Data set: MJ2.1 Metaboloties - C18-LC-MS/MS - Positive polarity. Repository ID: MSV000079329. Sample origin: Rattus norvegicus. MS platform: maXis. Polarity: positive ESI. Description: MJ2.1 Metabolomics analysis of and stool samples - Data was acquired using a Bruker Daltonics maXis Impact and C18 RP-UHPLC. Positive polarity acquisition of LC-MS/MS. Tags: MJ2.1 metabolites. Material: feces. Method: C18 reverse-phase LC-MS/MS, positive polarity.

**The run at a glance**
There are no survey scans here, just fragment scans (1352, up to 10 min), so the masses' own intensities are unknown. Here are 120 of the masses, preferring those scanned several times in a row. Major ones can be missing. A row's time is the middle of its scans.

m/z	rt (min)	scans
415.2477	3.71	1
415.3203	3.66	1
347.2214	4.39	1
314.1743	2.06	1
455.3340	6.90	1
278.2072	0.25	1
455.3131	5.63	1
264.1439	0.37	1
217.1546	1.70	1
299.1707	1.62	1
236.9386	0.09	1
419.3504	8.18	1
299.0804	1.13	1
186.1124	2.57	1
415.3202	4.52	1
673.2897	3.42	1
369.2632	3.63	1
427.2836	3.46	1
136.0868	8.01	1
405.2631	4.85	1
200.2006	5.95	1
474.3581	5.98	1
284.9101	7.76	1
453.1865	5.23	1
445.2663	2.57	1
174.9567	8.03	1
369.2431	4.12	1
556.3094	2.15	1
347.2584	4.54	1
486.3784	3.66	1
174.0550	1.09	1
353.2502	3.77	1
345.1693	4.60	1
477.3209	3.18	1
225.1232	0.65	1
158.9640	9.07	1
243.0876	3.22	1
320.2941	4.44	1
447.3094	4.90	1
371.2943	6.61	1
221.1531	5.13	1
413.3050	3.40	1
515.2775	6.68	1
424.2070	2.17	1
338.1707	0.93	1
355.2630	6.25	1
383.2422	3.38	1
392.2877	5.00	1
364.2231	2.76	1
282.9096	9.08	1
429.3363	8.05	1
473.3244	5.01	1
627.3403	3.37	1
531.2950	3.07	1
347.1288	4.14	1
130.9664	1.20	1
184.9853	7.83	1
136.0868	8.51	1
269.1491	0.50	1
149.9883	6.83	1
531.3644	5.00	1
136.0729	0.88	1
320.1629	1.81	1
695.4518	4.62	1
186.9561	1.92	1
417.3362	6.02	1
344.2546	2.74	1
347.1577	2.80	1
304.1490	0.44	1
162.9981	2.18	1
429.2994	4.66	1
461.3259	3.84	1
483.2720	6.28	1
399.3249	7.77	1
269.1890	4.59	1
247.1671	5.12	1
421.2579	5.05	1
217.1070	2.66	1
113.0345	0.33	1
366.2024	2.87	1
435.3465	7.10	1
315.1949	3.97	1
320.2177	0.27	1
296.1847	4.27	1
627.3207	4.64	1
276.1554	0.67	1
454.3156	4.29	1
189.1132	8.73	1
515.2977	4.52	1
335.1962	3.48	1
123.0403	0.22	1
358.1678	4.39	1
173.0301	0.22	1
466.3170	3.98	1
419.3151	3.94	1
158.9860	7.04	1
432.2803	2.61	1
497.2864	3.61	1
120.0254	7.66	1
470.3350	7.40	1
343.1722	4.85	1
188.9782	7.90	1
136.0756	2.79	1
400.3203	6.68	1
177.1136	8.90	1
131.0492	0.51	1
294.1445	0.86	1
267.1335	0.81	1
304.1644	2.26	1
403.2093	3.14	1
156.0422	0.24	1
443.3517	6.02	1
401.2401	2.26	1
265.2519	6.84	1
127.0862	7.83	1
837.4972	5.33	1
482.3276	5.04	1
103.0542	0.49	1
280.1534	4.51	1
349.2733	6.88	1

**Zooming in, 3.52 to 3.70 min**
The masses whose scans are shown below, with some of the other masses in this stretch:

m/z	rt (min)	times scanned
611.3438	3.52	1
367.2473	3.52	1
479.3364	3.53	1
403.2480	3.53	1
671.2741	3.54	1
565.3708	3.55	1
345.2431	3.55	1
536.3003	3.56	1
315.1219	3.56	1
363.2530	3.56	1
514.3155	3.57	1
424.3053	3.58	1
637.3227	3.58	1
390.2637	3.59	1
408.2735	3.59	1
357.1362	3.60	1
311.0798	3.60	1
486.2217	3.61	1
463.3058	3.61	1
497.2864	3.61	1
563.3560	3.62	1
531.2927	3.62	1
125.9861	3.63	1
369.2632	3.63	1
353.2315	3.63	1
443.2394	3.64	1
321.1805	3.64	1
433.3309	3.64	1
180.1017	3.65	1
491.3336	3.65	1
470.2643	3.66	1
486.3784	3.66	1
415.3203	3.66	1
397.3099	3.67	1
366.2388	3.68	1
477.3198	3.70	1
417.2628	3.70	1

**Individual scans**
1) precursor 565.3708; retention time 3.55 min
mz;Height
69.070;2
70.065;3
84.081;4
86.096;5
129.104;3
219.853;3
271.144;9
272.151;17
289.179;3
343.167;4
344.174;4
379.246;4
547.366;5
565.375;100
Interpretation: Small ions: 86.096 C5H12N+, 84.081 C5H10N+, 70.065 C4H8N+, 69.070 C5H9+. Often a marker: 86.096 (leucine or isoleucine immonium), 84.081 (lysine or pipecolate immonium), 70.065 (proline immonium); isomers are possible.

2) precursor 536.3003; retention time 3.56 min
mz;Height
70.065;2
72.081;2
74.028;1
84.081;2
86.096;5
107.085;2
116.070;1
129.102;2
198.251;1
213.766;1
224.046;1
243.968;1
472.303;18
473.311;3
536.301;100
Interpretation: Small ions: 129.102 C6H13N2O+, 107.085 C8H11+, 86.096 C5H12N+, 84.081 C5H10N+, 70.065 C4H8N+. Often a marker: 86.096 (leucine or isoleucine immonium); isomers are possible.

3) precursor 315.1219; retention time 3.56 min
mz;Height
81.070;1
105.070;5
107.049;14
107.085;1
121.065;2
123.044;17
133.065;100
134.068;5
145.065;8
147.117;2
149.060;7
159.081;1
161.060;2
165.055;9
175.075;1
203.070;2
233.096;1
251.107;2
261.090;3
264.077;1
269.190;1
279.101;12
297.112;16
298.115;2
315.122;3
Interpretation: Neutral losses: H2O to 297.112, 2 H2O to 279.101. Ion C18H19O5+, likely [M+H]+ of C18H18O5; structure open. Class: Furanoid lignans.
Candidates for C18H18O5 [M+H]+, with the chance of each: 5-Hydroxyenterolactone, O=C1OCC(Cc2cccc(O)c2)C1Cc1cc(O)cc(O)c1, p=0.26; 4'-Hydroxyenterolactone, O=C1OCC(Cc2ccc(O)c(O)c2)C1Cc1cccc(O)c1, p=0.10; 4-Hydroxyenterolactone, O=C1OCC(Cc2cccc(O)c2)C1Cc1ccc(O)c(O)c1, p=0.08; 6'-Hydroxyenterolactone, O=C1OCC(Cc2cc(O)ccc2O)C1Cc1cccc(O)c1, p=0.04; 6-Hydroxyenterolactone, O=C1OCC(Cc2cccc(O)c2)C1Cc1cc(O)ccc1O, p=0.04; not listed, p=0.48

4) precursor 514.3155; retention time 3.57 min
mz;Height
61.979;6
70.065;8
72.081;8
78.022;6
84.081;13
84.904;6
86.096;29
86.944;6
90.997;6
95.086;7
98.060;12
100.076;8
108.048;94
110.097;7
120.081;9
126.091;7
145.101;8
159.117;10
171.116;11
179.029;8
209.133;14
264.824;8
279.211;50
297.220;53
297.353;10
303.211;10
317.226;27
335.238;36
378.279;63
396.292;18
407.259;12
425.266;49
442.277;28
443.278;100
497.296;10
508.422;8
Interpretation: Small ions: 171.116 C13H15+, 159.117 C12H15+, 98.060 C5H8NO+, 86.096 C5H12N+, 84.081 C5H10N+. Often a marker: 86.096 (leucine or isoleucine immonium); isomers are possible.

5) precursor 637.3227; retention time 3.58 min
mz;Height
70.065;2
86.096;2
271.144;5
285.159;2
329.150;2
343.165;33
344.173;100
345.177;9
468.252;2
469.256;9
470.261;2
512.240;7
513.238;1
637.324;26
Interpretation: Best ion formula, uncertain: C34H45N4O8+. Another ion of the same compound would help confirm this.

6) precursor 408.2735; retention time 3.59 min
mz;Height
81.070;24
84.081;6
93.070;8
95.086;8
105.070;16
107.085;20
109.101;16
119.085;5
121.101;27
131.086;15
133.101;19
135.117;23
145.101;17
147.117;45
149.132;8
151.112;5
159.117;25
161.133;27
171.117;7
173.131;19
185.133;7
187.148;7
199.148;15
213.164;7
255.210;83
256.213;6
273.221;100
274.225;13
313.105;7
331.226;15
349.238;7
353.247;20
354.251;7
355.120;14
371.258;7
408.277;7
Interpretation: Ion C23H38NO5+, likely [M+NH4]+ of C23H34O5; structure open.

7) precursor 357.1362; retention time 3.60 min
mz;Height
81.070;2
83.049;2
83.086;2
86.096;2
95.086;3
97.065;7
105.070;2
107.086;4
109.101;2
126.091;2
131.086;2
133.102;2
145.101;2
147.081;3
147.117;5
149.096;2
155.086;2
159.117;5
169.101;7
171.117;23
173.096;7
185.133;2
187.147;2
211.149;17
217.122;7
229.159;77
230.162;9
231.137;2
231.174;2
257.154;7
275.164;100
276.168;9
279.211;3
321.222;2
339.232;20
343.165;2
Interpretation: Small ions: 171.117 C13H15+, 169.101 C13H13+. Candidate ion formulas, none certain: C17H25O6S+, score 0.60. Top candidate: [M+H]+ of C17H24O6S.

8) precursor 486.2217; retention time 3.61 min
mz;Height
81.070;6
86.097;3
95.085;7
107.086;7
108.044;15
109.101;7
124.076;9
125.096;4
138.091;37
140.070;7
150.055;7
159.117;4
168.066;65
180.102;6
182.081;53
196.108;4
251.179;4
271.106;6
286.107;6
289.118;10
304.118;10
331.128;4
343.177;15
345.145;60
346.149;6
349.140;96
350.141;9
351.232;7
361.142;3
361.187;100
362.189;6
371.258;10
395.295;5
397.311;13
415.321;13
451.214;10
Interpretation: Small ions: 124.076 C7H10NO+, 109.101 C8H13+, 107.086 C8H11+, 95.085 C7H11+, 81.070 C6H9+.

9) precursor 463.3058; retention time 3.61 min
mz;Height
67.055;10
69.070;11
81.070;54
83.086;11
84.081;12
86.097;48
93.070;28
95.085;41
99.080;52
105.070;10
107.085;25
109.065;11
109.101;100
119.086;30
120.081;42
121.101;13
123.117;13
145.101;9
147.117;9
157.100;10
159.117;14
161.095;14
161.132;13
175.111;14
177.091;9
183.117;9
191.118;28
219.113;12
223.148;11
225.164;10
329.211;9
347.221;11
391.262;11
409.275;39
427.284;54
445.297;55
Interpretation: Neutral losses: H2O to 445.297, 2 H2O to 427.284. Small ions: 120.081 C8H10N+, 109.101 C8H13+, 95.085 C7H11+, 86.097 C5H12N+, 81.070 C6H9+. Often a marker: 120.081 (phenylalanine immonium), 86.097 (leucine or isoleucine immonium); isomers are possible. Candidate ion formulas, none certain: C28H39N4O2+, score 0.62. Top candidate: [M+H]+ of C28H38N4O2.

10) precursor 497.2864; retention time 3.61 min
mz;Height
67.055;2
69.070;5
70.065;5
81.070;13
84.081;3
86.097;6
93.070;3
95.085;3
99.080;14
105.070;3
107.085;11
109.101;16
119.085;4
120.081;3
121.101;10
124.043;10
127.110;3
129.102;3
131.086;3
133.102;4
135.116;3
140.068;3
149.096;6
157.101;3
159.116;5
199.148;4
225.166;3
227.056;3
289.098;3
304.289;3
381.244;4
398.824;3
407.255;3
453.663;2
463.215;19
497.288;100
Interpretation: Small ions: 121.101 C9H13+, 109.101 C8H13+, 107.085 C8H11+, 86.097 C5H12N+, 81.070 C6H9+. Often a marker: 86.097 (leucine or isoleucine immonium); isomers are possible.

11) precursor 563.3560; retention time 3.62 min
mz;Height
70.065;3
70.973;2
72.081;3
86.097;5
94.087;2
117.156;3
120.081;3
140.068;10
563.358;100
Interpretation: Small ions: 120.081 C8H10N+, 86.097 C5H12N+, 72.081 C4H10N+, 70.065 C4H8N+. Often a marker: 120.081 (phenylalanine immonium), 86.097 (leucine or isoleucine immonium), 70.065 (proline immonium); isomers are possible.

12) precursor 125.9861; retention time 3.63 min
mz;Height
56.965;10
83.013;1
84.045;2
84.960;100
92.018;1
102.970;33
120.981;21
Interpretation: Reads as calcium adduct ion (CaC3H4NO2+).

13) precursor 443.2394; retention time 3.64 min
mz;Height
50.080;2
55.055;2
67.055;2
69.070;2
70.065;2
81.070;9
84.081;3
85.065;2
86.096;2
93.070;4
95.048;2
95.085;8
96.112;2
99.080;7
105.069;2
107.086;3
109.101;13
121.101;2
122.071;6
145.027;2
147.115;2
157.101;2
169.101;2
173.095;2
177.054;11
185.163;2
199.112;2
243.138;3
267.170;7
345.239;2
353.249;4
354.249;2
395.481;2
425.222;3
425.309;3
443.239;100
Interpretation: Small ions: 122.071 C6H8N3+, 109.101 C8H13+, 95.085 C7H11+, 93.070 C7H9+, 81.070 C6H9+.

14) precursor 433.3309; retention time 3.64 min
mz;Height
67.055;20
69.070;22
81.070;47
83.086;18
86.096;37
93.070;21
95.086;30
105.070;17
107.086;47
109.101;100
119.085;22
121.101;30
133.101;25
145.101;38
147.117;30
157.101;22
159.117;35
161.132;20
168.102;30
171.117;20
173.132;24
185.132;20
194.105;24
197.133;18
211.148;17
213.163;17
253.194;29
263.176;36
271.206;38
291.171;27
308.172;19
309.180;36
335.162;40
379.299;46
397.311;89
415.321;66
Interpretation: Neutral losses: H2O to 415.321, 2 H2O to 397.311, 3 H2O to 379.299. Small ions: 145.101 C11H13+, 109.101 C8H13+, 107.086 C8H11+, 86.096 C5H12N+, 81.070 C6H9+. Often a marker: 86.096 (leucine or isoleucine immonium); isomers are possible.

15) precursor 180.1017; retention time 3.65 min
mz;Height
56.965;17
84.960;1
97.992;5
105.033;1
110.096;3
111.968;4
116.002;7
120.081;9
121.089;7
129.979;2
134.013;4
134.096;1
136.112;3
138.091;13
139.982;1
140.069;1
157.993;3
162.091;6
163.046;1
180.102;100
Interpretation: Neutral losses: H2O to 162.091, C2H2O to 138.091, CO2 to 136.112, C2H4O2 to 120.081. Ion formula C10H14NO2+; adduct and structure open. This scan alone may not settle the call.

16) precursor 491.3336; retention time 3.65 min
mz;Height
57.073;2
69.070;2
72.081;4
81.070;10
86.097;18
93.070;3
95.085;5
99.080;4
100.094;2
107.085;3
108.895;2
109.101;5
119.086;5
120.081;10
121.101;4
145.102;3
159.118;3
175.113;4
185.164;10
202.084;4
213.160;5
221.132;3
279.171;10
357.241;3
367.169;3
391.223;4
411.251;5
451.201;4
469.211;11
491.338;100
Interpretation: Small ions: 120.081 C8H10N+, 119.086 C9H11+, 109.101 C8H13+, 86.097 C5H12N+, 81.070 C6H9+. Often a marker: 120.081 (phenylalanine immonium), 86.097 (leucine or isoleucine immonium); isomers are possible.

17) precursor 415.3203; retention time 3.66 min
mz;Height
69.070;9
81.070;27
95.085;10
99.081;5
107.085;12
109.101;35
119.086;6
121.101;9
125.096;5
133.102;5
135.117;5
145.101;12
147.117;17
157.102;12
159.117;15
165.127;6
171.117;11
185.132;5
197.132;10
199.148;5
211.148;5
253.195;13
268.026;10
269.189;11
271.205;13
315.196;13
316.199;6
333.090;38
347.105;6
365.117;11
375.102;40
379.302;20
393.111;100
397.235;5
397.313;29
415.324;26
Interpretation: Ion formula C27H43O3+; adduct and structure open. Class: Steroids and steroid derivatives.

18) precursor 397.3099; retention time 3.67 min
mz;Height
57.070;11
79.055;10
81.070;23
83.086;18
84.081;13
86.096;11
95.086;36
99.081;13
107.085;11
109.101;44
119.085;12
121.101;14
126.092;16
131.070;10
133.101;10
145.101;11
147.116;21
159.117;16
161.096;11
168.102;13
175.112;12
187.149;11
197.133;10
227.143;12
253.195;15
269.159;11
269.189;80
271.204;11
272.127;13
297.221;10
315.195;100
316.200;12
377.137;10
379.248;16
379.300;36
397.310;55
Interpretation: Neutral losses: H2O to 379.300. Small ions: 147.116 C11H15+, 109.101 C8H13+, 95.086 C7H11+, 83.086 C6H11+, 81.070 C6H9+.

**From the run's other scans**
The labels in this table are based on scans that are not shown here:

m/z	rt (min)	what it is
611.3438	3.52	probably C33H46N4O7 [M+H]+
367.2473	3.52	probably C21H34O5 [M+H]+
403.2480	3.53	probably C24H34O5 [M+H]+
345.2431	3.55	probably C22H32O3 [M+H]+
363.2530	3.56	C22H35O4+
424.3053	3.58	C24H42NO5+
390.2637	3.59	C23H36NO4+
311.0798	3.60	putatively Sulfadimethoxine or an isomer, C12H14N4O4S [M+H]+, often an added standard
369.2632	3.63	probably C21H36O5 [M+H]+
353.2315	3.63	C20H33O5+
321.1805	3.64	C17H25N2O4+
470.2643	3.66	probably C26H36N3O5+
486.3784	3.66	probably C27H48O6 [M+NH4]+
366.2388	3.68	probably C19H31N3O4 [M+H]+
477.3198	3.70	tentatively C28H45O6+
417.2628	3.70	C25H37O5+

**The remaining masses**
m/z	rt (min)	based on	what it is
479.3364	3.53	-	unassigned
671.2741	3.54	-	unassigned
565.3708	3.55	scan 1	unassigned
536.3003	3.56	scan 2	unassigned
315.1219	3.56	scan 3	probably C18H18O5 [M+H]+
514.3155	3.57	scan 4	unassigned
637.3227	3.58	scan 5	tentatively C34H45N4O8+
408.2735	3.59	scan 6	probably C23H34O5 [M+NH4]+
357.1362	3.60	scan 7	unassigned
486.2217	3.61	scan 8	unassigned
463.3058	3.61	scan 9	unassigned
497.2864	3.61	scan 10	unassigned
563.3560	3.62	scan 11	unassigned
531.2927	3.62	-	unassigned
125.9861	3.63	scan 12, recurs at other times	probably a calcium adduct ion (perhaps background, or a peak's tail)
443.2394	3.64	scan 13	unassigned
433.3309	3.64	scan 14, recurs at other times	unassigned (perhaps background, or a peak's tail)
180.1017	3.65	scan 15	probably C10H14NO2+
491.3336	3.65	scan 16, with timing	probably [M+Na]+ of the molecule that gives 486.3784 (C27H48O6)
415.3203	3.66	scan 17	C27H43O3+
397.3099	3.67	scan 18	unassigned

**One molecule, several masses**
- At 3.66 min, 2 masses probably come from one molecule, C27H48O6: 486.3784 [M+NH4]+ and 491.3336 [M+Na]+.